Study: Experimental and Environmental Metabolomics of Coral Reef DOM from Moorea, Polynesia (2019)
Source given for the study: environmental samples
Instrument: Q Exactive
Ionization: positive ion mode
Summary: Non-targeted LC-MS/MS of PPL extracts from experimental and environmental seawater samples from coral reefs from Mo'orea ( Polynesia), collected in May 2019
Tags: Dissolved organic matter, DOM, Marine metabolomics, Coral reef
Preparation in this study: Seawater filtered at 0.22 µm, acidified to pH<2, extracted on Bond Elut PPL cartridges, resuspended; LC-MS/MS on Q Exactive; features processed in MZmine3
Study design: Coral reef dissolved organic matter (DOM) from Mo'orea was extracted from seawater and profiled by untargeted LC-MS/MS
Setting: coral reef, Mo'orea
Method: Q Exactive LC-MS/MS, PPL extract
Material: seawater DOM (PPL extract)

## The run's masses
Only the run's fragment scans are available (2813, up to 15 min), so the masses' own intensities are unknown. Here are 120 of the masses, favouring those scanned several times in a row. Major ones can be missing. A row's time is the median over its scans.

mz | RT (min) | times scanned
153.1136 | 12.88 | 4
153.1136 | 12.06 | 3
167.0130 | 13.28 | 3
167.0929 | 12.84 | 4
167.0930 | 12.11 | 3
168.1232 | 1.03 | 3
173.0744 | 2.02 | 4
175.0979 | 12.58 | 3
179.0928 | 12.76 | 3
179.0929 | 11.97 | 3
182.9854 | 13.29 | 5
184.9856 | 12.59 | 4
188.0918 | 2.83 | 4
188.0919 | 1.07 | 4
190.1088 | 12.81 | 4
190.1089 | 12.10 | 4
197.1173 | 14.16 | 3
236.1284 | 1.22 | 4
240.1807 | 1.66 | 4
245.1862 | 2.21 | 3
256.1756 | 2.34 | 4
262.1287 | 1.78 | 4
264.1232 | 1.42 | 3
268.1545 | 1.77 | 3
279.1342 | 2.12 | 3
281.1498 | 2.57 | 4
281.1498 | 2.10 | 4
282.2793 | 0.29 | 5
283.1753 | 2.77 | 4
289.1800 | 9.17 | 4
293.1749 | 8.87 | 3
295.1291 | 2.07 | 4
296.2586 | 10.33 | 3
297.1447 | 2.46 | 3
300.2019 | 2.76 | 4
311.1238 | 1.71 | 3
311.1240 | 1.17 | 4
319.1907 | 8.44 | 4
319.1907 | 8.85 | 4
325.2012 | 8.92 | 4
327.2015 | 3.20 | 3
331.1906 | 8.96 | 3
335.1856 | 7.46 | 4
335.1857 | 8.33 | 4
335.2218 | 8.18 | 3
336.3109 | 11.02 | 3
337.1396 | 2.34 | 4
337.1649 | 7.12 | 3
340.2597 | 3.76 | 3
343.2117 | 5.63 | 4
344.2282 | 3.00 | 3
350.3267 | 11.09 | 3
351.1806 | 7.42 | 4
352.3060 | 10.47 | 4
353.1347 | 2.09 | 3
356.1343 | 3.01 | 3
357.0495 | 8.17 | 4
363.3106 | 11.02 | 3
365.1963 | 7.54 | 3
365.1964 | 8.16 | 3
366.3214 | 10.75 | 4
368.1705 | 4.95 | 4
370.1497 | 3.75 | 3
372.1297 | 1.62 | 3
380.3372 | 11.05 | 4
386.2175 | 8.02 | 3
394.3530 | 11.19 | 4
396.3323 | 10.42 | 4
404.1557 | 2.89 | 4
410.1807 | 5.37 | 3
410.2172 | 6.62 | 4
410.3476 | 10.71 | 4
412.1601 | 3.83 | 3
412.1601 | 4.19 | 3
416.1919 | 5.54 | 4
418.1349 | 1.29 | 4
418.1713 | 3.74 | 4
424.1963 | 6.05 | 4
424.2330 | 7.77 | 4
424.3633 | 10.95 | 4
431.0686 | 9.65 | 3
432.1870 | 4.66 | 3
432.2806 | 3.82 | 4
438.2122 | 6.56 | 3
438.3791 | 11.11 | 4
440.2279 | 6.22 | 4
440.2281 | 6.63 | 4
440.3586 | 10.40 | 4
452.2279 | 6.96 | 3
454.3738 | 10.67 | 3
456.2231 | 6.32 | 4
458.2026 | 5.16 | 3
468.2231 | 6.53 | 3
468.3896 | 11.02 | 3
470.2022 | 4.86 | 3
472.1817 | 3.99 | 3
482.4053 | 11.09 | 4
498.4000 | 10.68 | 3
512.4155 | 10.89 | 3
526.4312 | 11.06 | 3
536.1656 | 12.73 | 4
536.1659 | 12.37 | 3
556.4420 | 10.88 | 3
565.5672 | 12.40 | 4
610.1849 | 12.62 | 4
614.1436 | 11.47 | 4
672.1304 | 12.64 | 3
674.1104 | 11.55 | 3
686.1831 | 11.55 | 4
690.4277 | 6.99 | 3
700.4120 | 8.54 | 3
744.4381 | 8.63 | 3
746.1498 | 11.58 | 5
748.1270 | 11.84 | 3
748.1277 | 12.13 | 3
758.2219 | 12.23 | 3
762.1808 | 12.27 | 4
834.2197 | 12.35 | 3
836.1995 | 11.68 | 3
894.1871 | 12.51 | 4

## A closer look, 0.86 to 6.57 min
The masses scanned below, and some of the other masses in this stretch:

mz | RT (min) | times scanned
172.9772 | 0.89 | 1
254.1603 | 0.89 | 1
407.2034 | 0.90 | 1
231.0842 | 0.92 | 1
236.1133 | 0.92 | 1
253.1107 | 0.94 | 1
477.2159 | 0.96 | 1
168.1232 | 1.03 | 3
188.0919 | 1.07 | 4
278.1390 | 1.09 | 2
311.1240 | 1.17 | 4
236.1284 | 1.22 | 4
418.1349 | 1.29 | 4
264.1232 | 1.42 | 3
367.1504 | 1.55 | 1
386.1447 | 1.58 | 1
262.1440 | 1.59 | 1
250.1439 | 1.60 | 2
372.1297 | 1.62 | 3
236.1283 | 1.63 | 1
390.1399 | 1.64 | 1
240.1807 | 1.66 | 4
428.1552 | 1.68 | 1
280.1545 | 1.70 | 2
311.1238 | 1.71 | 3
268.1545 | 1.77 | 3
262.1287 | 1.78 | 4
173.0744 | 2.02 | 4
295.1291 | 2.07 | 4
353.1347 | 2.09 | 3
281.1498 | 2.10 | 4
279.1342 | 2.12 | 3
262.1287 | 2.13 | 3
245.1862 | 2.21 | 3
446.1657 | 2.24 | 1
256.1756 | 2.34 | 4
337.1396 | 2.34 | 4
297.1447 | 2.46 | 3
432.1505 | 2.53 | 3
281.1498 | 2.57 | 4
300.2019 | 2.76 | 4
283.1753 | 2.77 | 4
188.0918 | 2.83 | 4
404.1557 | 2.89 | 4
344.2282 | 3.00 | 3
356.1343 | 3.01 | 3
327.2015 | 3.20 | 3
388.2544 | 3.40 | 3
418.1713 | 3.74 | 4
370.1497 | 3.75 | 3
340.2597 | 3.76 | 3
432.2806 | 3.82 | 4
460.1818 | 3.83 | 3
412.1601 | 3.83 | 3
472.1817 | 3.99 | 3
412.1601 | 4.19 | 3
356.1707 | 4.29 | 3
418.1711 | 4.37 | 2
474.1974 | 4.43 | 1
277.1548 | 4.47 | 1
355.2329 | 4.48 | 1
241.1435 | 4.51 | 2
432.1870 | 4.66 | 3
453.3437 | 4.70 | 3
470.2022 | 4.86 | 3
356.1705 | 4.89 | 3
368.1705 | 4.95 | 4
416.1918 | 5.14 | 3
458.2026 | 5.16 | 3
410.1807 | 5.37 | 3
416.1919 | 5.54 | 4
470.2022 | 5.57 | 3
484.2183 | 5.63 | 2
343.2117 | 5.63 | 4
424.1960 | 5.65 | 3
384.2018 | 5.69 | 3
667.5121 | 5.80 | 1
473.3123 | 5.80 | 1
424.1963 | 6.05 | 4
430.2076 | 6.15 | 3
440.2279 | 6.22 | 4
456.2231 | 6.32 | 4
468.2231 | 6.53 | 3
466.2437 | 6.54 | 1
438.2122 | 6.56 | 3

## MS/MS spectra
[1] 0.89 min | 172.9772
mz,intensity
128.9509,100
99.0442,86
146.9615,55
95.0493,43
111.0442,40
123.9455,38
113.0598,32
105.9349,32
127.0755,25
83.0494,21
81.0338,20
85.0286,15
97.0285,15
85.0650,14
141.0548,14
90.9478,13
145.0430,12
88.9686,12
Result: Probably not a sample metabolite as such: iron adduct ion, FeC4H7NO3+.

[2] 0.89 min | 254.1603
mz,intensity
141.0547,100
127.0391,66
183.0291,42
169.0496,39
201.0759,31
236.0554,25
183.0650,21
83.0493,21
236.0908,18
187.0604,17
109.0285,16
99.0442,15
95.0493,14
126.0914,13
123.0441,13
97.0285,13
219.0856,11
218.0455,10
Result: Likely formula C10H20O6 ([M+NH4]+, ion C10H24NO6+). A better scan would help confirm this.
Assigned peaks:
141.0547 = C7H9O3+
127.0391 = C6H7O3+
123.0441 = C7H7O2+
109.0285 = C6H5O2+
99.0442 = C5H7O2+
97.0285 = C5H5O2+
95.0493 = C6H7O+
83.0493 = C5H7O+

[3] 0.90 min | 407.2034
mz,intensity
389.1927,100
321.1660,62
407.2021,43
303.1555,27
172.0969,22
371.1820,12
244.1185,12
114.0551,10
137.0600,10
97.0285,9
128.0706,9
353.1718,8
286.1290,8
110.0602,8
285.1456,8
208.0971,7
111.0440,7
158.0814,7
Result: Candidate ion formulas, none certain: C17H31N2O9+, score 0.74. The first would be C17H30N2O9 as [M+H]+. If C17H31N2O9+: assigned ions: 389.1927 C17H29N2O8+, 371.1820 C17H27N2O7+, 353.1718 C17H25N2O6+, 321.1660 C13H25N2O7+, 303.1555 C13H23N2O6+, 286.1290 C13H20NO6+, 285.1456 C13H21N2O5+, 244.1185 C11H18NO5+, 208.0971 C11H14NO3+, 172.0969 C8H14NO3+, 158.0814 C7H12NO3+, 137.0600 C8H9O2+, 128.0706 C6H10NO2+, 114.0551 C5H8NO2+, 111.0440 C6H7O2+, 110.0602 C6H8NO+, 97.0285 C5H5O2+. Mass differences fit H2O to 389.1927, 2 H2O to 371.1820.

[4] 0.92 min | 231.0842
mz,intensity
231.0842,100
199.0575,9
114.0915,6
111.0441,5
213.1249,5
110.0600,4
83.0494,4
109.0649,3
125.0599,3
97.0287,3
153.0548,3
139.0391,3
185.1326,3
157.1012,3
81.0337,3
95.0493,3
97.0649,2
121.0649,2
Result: Likely formula C8H16O6 ([M+Na]+, ion C8H16NaO6+).
Assigned peaks:
231.0842 = precursor
199.0575 = C7H12NaO5+ (CH4O lost)
153.0548 = C8H9O3+
139.0391 = C7H7O3+
125.0599 = C7H9O2+
121.0649 = C8H9O+
111.0441 = C6H7O2+
109.0649 = C7H9O+
97.0649 = C6H9O+
97.0287 = C5H5O2+
95.0493 = C6H7O+
83.0494 = C5H7O+
81.0337 = C5H5O+

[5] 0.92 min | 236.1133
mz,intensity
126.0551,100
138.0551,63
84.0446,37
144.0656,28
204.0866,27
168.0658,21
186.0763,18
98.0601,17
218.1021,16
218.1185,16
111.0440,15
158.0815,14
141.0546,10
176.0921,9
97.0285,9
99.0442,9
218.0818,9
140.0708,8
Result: [M+H]+ of C9H17NO6; probably Methyl 2-acetamido-2-deoxy-glucopyranoside, COC1OC(CO)C(O)C(O)C1NC(C)=O or a near isomer. Likely class: Organooxygen compounds.
Assigned peaks:
218.1021 = C9H16NO5+ (H2O lost)
204.0866 = C8H14NO5+ (CH4O lost)
186.0763 = C8H12NO4+
176.0921 = C7H14NO4+ (C2H4O2 lost)
168.0658 = C8H10NO3+
158.0815 = C7H12NO3+ (C2H6O3 lost)
144.0656 = C6H10NO3+ (C3H8O3 lost)
141.0546 = C7H9O3+
140.0708 = C7H10NO2+
138.0551 = C7H8NO2+
126.0551 = C6H8NO2+
111.0440 = C6H7O2+
99.0442 = C5H7O2+
98.0601 = C5H8NO+
97.0285 = C5H5O2+
84.0446 = C4H6NO+

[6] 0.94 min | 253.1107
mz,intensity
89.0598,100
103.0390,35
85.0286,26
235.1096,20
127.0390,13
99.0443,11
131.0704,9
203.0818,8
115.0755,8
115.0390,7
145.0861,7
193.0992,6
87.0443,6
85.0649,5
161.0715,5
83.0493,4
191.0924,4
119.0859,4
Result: Candidate ion formulas, none certain: C10H21O5S+, score 0.34. By mass alone: 145.0861 C7H13O3+, 131.0704 C6H11O3+, 115.0755 C6H11O2+, 103.0390 C4H7O3+, 89.0598 C4H9O2+, 87.0443 C4H7O2+, 85.0649 C5H9O+.

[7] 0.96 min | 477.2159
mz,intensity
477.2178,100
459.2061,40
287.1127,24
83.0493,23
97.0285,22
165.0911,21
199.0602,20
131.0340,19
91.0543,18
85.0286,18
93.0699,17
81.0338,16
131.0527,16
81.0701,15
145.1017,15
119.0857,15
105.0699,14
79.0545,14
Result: Candidate ion formulas, none certain: C22H37O9S+, score 0.34. Mass differences fit H2O to 459.2061. By mass alone: 145.1017 C11H13+, 131.0340 C5H7O4+, 119.0857 C9H11+, 105.0699 C8H9+, 97.0285 C5H5O2+, 93.0699 C7H9+, 91.0543 C7H7+, 85.0286 C4H5O2+, 83.0493 C5H7O+, 81.0701 C6H9+, 81.0338 C5H5O+, 79.0545 C6H7+.

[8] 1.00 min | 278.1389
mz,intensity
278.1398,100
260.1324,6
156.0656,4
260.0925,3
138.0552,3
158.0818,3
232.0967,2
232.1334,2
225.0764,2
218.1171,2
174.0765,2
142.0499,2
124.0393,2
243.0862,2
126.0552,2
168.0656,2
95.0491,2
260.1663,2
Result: Ion formula probably C15H20NO4+.
Assigned peaks:
278.1398 = precursor
232.1334 = C14H18NO2+ (CH2O2 lost)
232.0967 = C13H14NO3+ (C2H6O lost)
218.1171 = C13H16NO2+ (C2H4O2 lost)
174.0765 = C7H12NO4+
168.0656 = C8H10NO3+
158.0818 = C7H12NO3+
156.0656 = C7H10NO3+
142.0499 = C6H8NO3+
138.0552 = C7H8NO2+
126.0552 = C6H8NO2+
124.0393 = C6H6NO2+
95.0491 = C6H7O+

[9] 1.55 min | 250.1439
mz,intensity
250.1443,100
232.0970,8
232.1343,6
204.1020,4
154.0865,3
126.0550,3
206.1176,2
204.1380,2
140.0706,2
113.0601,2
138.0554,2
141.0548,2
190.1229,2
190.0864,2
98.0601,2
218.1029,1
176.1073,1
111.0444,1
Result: Ion formula C14H20NO3+; adduct and structure open.
Assigned peaks:
250.1443 = precursor
232.1343 = C14H18NO2+ (H2O lost)
206.1176 = C12H16NO2+ (C2H4O lost)
204.1380 = C13H18NO+ (CH2O2 lost)
204.1020 = C12H14NO2+ (C2H6O lost)
190.1229 = C12H16NO+ (C2H4O2 lost)
190.0864 = C11H12NO2+ (C3H8O lost)
176.1073 = C11H14NO+ (C3H6O2 lost)
154.0865 = C8H12NO2+ (C6H8O lost)
141.0548 = C7H9O3+
140.0706 = C7H10NO2+
138.0554 = C7H8NO2+
126.0550 = C6H8NO2+
113.0601 = C6H9O2+
111.0444 = C6H7O2+
98.0601 = C5H8NO+

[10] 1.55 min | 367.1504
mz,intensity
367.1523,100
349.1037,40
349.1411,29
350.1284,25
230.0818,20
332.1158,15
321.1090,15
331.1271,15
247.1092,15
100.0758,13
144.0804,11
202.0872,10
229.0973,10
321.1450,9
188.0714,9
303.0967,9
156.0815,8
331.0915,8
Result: Likely formula C17H22N2O7 ([M+H]+, ion C17H23N2O7+).
Assigned peaks:
367.1523 = precursor
349.1411 = C17H21N2O6+ (H2O lost)
321.1450 = C16H21N2O5+ (CH2O2 lost)
321.1090 = C15H17N2O6+ (C2H6O lost)
303.0967 = C15H15N2O5+
230.0818 = C13H12NO3+
229.0973 = C13H13N2O2+
202.0872 = C12H12NO2+
188.0714 = C11H10NO2+
156.0815 = C11H10N+
144.0804 = C10H10N+
100.0758 = C5H10NO+

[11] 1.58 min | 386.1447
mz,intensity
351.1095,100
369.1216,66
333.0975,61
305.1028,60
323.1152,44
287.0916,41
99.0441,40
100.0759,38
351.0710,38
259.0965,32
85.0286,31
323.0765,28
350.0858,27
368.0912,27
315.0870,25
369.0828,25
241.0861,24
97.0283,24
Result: Ion formula C17H24NO9+; adduct and structure open.
Assigned peaks:
333.0975 = C17H17O7+ (2 H2O + NH3 lost)
323.0765 = C15H15O8+
315.0870 = C17H15O6+
305.1028 = C16H17O6+
287.0916 = C16H15O5+
259.0965 = C15H15O4+
241.0861 = C15H13O3+
99.0441 = C5H7O2+
97.0283 = C5H5O2+
85.0286 = C4H5O2+

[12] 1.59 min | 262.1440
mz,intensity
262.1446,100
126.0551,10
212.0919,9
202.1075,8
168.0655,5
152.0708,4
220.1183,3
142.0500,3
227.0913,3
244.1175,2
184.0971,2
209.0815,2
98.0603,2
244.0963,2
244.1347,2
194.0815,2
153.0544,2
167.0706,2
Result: Ion formula probably C15H20NO3+.
Assigned peaks:
262.1446 = precursor
194.0815 = C10H12NO3+ (C5H8 lost)
184.0971 = C9H14NO3+ (C6H6 lost)
168.0655 = C8H10NO3+ (C7H10 lost)
167.0706 = C9H11O3+ (C6H9N lost)
153.0544 = C8H9O3+
152.0708 = C8H10NO2+
142.0500 = C6H8NO3+
126.0551 = C6H8NO2+
98.0603 = C5H8NO+

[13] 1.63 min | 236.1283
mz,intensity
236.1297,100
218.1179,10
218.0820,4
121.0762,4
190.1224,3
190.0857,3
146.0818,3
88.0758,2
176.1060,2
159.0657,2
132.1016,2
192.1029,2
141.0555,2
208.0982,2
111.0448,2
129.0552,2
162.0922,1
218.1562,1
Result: Likely formula C13H17NO3 ([M+H]+, ion C13H18NO3+).
Assigned peaks:
236.1297 = precursor
218.1179 = C13H16NO2+ (H2O lost)
192.1029 = C11H14NO2+ (C2H4O lost)
190.1224 = C12H16NO+ (CH2O2 lost)
190.0857 = C11H12NO2+ (C2H6O lost)
162.0922 = C10H12NO+ (C3H6O2 lost)
146.0818 = C6H12NO3+ (C7H6 lost)
141.0555 = C7H9O3+ (C6H9N lost)
132.1016 = C6H14NO2+
129.0552 = C6H9O3+
111.0448 = C6H7O2+
88.0758 = C4H10NO+

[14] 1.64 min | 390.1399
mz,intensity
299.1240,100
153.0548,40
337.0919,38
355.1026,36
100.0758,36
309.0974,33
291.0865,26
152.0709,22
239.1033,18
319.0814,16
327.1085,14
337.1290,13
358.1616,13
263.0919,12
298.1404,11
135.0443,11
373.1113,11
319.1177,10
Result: Ion formula C16H24NO10+; adduct and structure open.
Assigned peaks:
355.1026 = C16H19O9+ (H2O + NH3 lost)
337.0919 = C16H17O8+ (2 H2O + NH3 lost)
327.1085 = C15H19O8+ (CH5NO2 lost)
319.0814 = C16H15O7+
309.0974 = C15H17O7+
298.1404 = C15H22O6+•
291.0865 = C15H15O6+
263.0919 = C14H15O5+
153.0548 = C8H9O3+
152.0709 = C8H10NO2+
135.0443 = C8H7O2+

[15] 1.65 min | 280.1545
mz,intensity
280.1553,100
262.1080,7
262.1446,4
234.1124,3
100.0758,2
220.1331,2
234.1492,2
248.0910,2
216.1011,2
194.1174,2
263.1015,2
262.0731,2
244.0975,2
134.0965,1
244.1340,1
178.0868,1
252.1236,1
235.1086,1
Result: Ion formula probably C15H22NO4+.
Assigned peaks:
280.1553 = precursor
262.1446 = C15H20NO3+ (H2O lost)
252.1236 = C13H18NO4+ (C2H4 lost)
244.1340 = C15H18NO2+ (2 H2O lost)
234.1492 = C14H20NO2+ (CH2O2 lost)
234.1124 = C13H16NO3+ (C2H6O lost)
220.1331 = C13H18NO2+ (C2H4O2 lost)
194.1174 = C11H16NO2+ (C4H6O2 lost)
178.0868 = C10H12NO2+
134.0965 = C9H12N+
100.0758 = C5H10NO+

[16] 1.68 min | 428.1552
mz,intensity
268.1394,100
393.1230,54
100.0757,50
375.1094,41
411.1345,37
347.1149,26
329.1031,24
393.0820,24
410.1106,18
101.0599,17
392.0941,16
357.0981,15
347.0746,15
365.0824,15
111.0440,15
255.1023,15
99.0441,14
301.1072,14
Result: Ion formula C19H26NO10+; adduct and structure open. A better scan would help confirm this.

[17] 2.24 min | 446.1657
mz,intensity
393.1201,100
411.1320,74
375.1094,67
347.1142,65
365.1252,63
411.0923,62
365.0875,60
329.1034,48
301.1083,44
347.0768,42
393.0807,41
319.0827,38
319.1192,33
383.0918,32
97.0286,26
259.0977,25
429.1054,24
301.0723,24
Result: Likely formula C19H24O11 ([M+NH4]+, ion C19H28NO11+).
Assigned peaks:
375.1094 = C19H19O8+
365.0875 = C17H17O9+
347.1142 = C18H19O7+
347.0768 = C17H15O8+
329.1034 = C18H17O6+
319.1192 = C17H19O6+
319.0827 = C16H15O7+
301.1083 = C17H17O5+
97.0286 = C5H5O2+

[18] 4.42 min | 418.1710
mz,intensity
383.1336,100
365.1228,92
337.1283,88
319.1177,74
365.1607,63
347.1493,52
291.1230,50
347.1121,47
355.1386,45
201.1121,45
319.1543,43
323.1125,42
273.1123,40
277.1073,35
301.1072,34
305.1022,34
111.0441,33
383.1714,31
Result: Likely formula C18H24O10 ([M+NH4]+, ion C18H28NO10+).
Assigned peaks:
383.1336 = C18H23O9+ (H2O + NH3 lost)
365.1228 = C18H21O8+ (2 H2O + NH3 lost)
355.1386 = C17H23O8+ (CH5NO2 lost)
347.1121 = C18H19O7+
337.1283 = C17H21O7+
323.1125 = C16H19O7+
319.1177 = C17H19O6+
305.1022 = C16H17O6+
301.1072 = C17H17O5+
291.1230 = C16H19O5+
277.1073 = C15H17O5+
273.1123 = C16H17O4+
201.1121 = C10H17O4+
111.0441 = C6H7O2+

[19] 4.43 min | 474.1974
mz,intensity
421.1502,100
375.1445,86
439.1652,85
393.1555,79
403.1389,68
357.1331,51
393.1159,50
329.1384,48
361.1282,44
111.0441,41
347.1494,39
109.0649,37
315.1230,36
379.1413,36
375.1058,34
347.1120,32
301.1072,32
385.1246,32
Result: Likely formula C21H28O11 ([M+NH4]+, ion C21H32NO11+).
Assigned peaks:
421.1502 = C21H25O9+ (2 H2O + NH3 lost)
403.1389 = C21H23O8+
393.1555 = C20H25O8+
375.1445 = C20H23O7+
361.1282 = C19H21O7+
357.1331 = C20H21O6+
347.1494 = C19H23O6+
347.1120 = C18H19O7+
329.1384 = C19H21O5+
315.1230 = C18H19O5+
111.0441 = C6H7O2+
109.0649 = C7H9O+

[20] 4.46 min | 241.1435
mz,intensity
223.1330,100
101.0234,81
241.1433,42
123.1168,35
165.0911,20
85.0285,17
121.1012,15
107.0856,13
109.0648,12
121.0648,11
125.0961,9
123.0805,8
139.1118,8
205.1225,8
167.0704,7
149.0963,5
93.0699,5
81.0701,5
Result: Likely formula C13H20O4 ([M+H]+, ion C13H21O4+).
Assigned peaks:
241.1433 = precursor
223.1330 = C13H19O3+ (H2O lost)
205.1225 = C13H17O2+ (2 H2O lost)
167.0704 = C9H11O3+ (C4H10O lost)
165.0911 = C10H13O2+ (C3H8O2 lost)
149.0963 = C10H13O+ (C3H8O3 lost)
139.1118 = C9H15O+
125.0961 = C8H13O+
123.1168 = C9H15+
123.0805 = C8H11O+
121.1012 = C9H13+
121.0648 = C8H9O+
109.0648 = C7H9O+
107.0856 = C8H11+
101.0234 = C4H5O3+
93.0699 = C7H9+
85.0285 = C4H5O2+
81.0701 = C6H9+

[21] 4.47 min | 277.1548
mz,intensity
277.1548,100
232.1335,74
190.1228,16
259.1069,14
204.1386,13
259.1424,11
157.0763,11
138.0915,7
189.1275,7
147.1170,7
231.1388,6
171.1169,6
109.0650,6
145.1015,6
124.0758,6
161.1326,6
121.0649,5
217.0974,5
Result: Likely formula C15H20N2O3 ([M+H]+, ion C15H21N2O3+).
Assigned peaks:
277.1548 = precursor
232.1335 = C14H18NO2+ (CH3NO lost)
217.0974 = C12H13N2O2+ (C3H8O lost)
204.1386 = C13H18NO+ (C2H3NO2 lost)
190.1228 = C12H16NO+ (C3H5NO2 lost)
189.1275 = C13H17O+ (C2H4N2O2 lost)
171.1169 = C13H15+
161.1326 = C12H17+
157.0763 = C10H9N2+
147.1170 = C11H15+
145.1015 = C11H13+
138.0915 = C8H12NO+
124.0758 = C7H10NO+
121.0649 = C8H9O+
109.0650 = C7H9O+

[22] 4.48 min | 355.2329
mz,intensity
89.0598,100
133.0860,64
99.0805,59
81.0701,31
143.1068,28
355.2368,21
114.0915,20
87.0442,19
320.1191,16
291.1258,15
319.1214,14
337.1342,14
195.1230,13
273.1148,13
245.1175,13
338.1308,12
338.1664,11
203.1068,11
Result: Likely formula C16H34O8 ([M+H]+, ion C16H35O8+).
Assigned peaks:
355.2368 = precursor
195.1230 = C8H19O5+
143.1068 = C8H15O2+
133.0860 = C6H13O3+
99.0805 = C6H11O+
89.0598 = C4H9O2+
87.0442 = C4H7O2+
81.0701 = C6H9+

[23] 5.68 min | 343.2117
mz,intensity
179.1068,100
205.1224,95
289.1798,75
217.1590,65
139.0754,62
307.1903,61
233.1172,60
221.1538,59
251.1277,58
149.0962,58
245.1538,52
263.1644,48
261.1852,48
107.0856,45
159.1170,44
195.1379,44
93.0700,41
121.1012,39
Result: Likely formula C18H30O6 ([M+H]+, ion C18H31O6+).
Assigned peaks:
307.1903 = C18H27O4+ (2 H2O lost)
289.1798 = C18H25O3+ (3 H2O lost)
263.1644 = C16H23O3+
261.1852 = C17H25O2+
245.1538 = C16H21O2+
221.1538 = C14H21O2+
217.1590 = C15H21O+
195.1379 = C12H19O2+
179.1068 = C11H15O2+
159.1170 = C12H15+
149.0962 = C10H13O+
139.0754 = C8H11O2+
121.1012 = C9H13+
107.0856 = C8H11+
93.0700 = C7H9+

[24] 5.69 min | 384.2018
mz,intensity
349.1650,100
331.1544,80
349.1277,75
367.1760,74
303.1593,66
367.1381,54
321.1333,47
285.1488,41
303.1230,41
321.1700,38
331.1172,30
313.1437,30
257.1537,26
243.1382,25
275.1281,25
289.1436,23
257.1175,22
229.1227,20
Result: Likely formula C19H26O7 ([M+NH4]+, ion C19H30NO7+).
Assigned peaks:
367.1760 = C19H27O7+ (NH3 lost)
349.1650 = C19H25O6+ (H2O + NH3 lost)
331.1544 = C19H23O5+ (2 H2O + NH3 lost)
321.1700 = C18H25O5+ (CH5NO2 lost)
321.1333 = C17H21O6+
313.1437 = C19H21O4+
303.1593 = C18H23O4+
303.1230 = C17H19O5+
289.1436 = C17H21O4+
285.1488 = C18H21O3+
275.1281 = C16H19O4+
257.1537 = C17H21O2+
257.1175 = C16H17O3+
243.1382 = C16H19O2+

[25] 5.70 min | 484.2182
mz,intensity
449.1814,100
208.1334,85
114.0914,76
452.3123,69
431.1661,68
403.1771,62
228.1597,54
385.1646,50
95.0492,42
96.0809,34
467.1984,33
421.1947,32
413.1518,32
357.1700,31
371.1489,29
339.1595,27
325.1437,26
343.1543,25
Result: Ion formula C23H34NO10+; adduct and structure open.
Assigned peaks:
449.1814 = C23H29O9+ (H2O + NH3 lost)
421.1947 = C18H31NO10+•
403.1771 = C22H27O7+
385.1646 = C22H25O6+
371.1489 = C21H23O6+
357.1700 = C21H25O5+
343.1543 = C20H23O5+
339.1595 = C21H23O4+
325.1437 = C20H21O4+
228.1597 = C12H22NO3+
208.1334 = C12H18NO2+
95.0492 = C6H7O+

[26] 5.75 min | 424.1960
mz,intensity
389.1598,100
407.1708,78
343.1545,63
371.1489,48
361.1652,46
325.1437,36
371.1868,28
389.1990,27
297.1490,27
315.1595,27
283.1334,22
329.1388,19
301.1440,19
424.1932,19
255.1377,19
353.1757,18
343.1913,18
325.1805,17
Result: Likely formula C21H26O8 ([M+NH4]+, ion C21H30NO8+).
Assigned peaks:
424.1932 = precursor
407.1708 = C21H27O8+ (NH3 lost)
389.1598 = C21H25O7+ (H2O + NH3 lost)
371.1489 = C21H23O6+ (2 H2O + NH3 lost)
361.1652 = C20H25O6+ (CH5NO2 lost)
343.1545 = C20H23O5+
329.1388 = C19H21O5+
325.1437 = C20H21O4+
315.1595 = C19H23O4+
301.1440 = C18H21O4+
297.1490 = C19H21O3+
283.1334 = C18H19O3+
255.1377 = C17H19O2+

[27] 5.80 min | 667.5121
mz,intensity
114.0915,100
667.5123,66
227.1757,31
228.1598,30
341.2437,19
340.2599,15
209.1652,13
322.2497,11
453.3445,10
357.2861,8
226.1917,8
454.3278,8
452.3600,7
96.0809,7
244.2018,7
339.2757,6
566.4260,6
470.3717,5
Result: Ion formula probably C35H67N6O6+.
Assigned peaks:
667.5123 = precursor
566.4260 = C30H56N5O5+
470.3717 = C24H48N5O4+
454.3278 = C24H44N3O5+
453.3445 = C24H45N4O4+
452.3600 = C24H46N5O3+
357.2861 = C18H37N4O3+
341.2437 = C18H33N2O4+
340.2599 = C18H34N3O3+
339.2757 = C18H35N4O2+
322.2497 = C18H32N3O2+
244.2018 = C12H26N3O2+
228.1598 = C12H22NO3+
227.1757 = C12H23N2O2+
226.1917 = C12H24N3O+
209.1652 = C12H21N2O+
114.0915 = C6H12NO+
96.0809 = C6H10N+
Ranked candidates for C35H66N6O6 [M+H]+:
CCCCC(=O)NCCCCCC(=O)NCCCCCC(=O)NCCCCCC(=O)NCCCCCC(=O)NCCCCCC(N)=O (in silico) (0.12)
something else (0.88)

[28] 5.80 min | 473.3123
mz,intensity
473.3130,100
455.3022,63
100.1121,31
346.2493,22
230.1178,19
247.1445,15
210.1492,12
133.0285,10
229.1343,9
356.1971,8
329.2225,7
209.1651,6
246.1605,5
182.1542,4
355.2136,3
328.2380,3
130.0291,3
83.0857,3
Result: Likely formula C26H40N4O4 ([M+H]+, ion C26H41N4O4+).
Assigned peaks:
473.3130 = precursor
455.3022 = C26H39N4O3+ (H2O lost)
356.1971 = C20H26N3O3+
355.2136 = C20H27N4O2+
346.2493 = C20H32N3O2+
329.2225 = C20H29N2O2+
328.2380 = C20H30N3O+
247.1445 = C14H19N2O2+
246.1605 = C14H20N3O+
230.1178 = C14H16NO2+
229.1343 = C14H17N2O+
210.1492 = C12H20NO2+
209.1651 = C12H21N2O+
182.1542 = C11H20NO+
133.0285 = C8H5O2+
100.1121 = C6H14N+
83.0857 = C6H11+

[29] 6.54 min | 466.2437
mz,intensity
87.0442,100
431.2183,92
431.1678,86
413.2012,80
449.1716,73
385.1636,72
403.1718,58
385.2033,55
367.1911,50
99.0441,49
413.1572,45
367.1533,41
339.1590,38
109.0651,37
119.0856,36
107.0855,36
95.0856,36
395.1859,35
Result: Ion formula probably C24H36NO8+.
Assigned peaks:
395.1859 = C24H27O5+
385.1636 = C22H25O6+
367.1911 = C23H27O4+
367.1533 = C22H23O5+
339.1590 = C21H23O4+
119.0856 = C9H11+
109.0651 = C7H9O+
107.0855 = C8H11+
99.0441 = C5H7O2+
95.0856 = C7H11+
87.0442 = C4H7O2+

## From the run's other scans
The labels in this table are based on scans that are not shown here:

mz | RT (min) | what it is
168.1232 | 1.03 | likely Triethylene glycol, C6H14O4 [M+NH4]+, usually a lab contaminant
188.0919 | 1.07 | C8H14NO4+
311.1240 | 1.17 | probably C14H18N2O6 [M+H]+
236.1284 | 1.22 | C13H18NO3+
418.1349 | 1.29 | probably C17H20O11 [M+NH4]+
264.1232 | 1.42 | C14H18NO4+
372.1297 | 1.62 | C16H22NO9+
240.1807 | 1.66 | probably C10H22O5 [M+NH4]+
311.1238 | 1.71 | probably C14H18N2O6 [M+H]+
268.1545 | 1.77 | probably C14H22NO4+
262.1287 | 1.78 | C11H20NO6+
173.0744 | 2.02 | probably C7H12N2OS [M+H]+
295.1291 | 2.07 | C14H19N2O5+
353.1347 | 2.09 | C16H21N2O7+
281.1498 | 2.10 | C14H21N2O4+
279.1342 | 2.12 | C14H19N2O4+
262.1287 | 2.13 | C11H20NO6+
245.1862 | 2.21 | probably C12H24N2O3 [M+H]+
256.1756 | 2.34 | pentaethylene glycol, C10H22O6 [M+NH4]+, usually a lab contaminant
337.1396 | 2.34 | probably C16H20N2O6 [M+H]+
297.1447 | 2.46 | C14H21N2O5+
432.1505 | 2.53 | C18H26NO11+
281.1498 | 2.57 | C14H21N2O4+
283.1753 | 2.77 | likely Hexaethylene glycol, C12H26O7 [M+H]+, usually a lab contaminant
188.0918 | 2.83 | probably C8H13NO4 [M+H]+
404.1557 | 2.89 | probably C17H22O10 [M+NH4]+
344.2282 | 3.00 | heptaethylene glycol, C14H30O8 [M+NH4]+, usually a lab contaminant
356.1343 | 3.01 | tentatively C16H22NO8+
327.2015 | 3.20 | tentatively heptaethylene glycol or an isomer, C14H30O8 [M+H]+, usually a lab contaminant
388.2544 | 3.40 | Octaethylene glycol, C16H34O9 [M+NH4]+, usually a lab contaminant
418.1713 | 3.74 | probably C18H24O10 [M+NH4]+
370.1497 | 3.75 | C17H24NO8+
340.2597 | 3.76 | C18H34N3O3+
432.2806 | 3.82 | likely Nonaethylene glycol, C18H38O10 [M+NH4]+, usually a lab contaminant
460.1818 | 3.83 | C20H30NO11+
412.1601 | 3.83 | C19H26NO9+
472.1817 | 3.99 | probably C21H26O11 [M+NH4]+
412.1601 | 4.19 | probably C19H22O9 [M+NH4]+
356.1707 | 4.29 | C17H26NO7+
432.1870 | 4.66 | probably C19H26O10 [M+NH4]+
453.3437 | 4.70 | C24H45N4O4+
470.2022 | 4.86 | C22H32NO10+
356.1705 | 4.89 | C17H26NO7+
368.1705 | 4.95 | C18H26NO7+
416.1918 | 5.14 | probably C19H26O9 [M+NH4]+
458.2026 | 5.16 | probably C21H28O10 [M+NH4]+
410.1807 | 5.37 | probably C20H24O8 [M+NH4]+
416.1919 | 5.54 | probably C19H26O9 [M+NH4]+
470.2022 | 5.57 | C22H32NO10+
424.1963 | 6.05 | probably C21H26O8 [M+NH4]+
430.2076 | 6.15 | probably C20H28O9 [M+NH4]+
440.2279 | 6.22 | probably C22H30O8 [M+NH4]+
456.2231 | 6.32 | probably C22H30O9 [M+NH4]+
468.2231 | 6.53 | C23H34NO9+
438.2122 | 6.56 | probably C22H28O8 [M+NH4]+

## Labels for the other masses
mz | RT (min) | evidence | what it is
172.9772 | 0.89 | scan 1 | probably an iron adduct ion
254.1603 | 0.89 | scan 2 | probably C10H20O6 [M+NH4]+
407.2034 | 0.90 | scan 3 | not assigned
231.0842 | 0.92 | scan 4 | probably C8H16O6 [M+Na]+
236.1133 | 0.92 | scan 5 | likely Methyl 2-acetamido-2-deoxy-glucopyranoside or an isomer, C9H17NO6 [M+H]+
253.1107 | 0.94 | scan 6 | not assigned
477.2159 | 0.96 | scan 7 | not assigned
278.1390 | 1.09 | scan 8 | tentatively C15H20NO4+
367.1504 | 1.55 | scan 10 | probably C17H22N2O7 [M+H]+
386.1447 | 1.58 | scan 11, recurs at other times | C17H24NO9+ (perhaps background, or a peak's tail)
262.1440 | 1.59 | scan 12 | tentatively C15H20NO3+
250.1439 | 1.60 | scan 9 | C14H20NO3+
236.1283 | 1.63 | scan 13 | probably C13H17NO3 [M+H]+
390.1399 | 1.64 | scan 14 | C16H24NO10+
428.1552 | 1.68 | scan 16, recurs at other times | probably C19H26NO10+ (perhaps background, or a peak's tail)
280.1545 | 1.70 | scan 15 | tentatively C15H22NO4+
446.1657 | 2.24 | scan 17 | probably C19H24O11 [M+NH4]+
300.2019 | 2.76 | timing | probably [M+NH4]+ of the molecule that gives 283.1753 (likely Hexaethylene glycol), usually a lab contaminant
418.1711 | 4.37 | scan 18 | probably C18H24O10 [M+NH4]+
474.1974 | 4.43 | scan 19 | probably C21H28O11 [M+NH4]+
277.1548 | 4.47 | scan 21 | probably C15H20N2O3 [M+H]+
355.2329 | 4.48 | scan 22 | probably C16H34O8 [M+H]+
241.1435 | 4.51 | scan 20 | probably C13H20O4 [M+H]+
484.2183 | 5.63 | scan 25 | C23H34NO10+
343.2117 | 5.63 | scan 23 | probably C18H30O6 [M+H]+
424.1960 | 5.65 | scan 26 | probably C21H26O8 [M+NH4]+
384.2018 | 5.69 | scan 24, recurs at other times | probably C19H26O7 [M+NH4]+ (perhaps background, or a peak's tail)
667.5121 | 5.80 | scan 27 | tentatively C35H67N6O6+
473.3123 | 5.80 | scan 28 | probably C26H40N4O4 [M+H]+
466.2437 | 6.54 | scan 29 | tentatively C24H36NO8+

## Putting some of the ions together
- At 2.77 min, 2 masses probably come from one molecule, likely Hexaethylene glycol (C12H26O7), usually a lab contaminant: 283.1753 [M+H]+ and 300.2019 [M+NH4]+.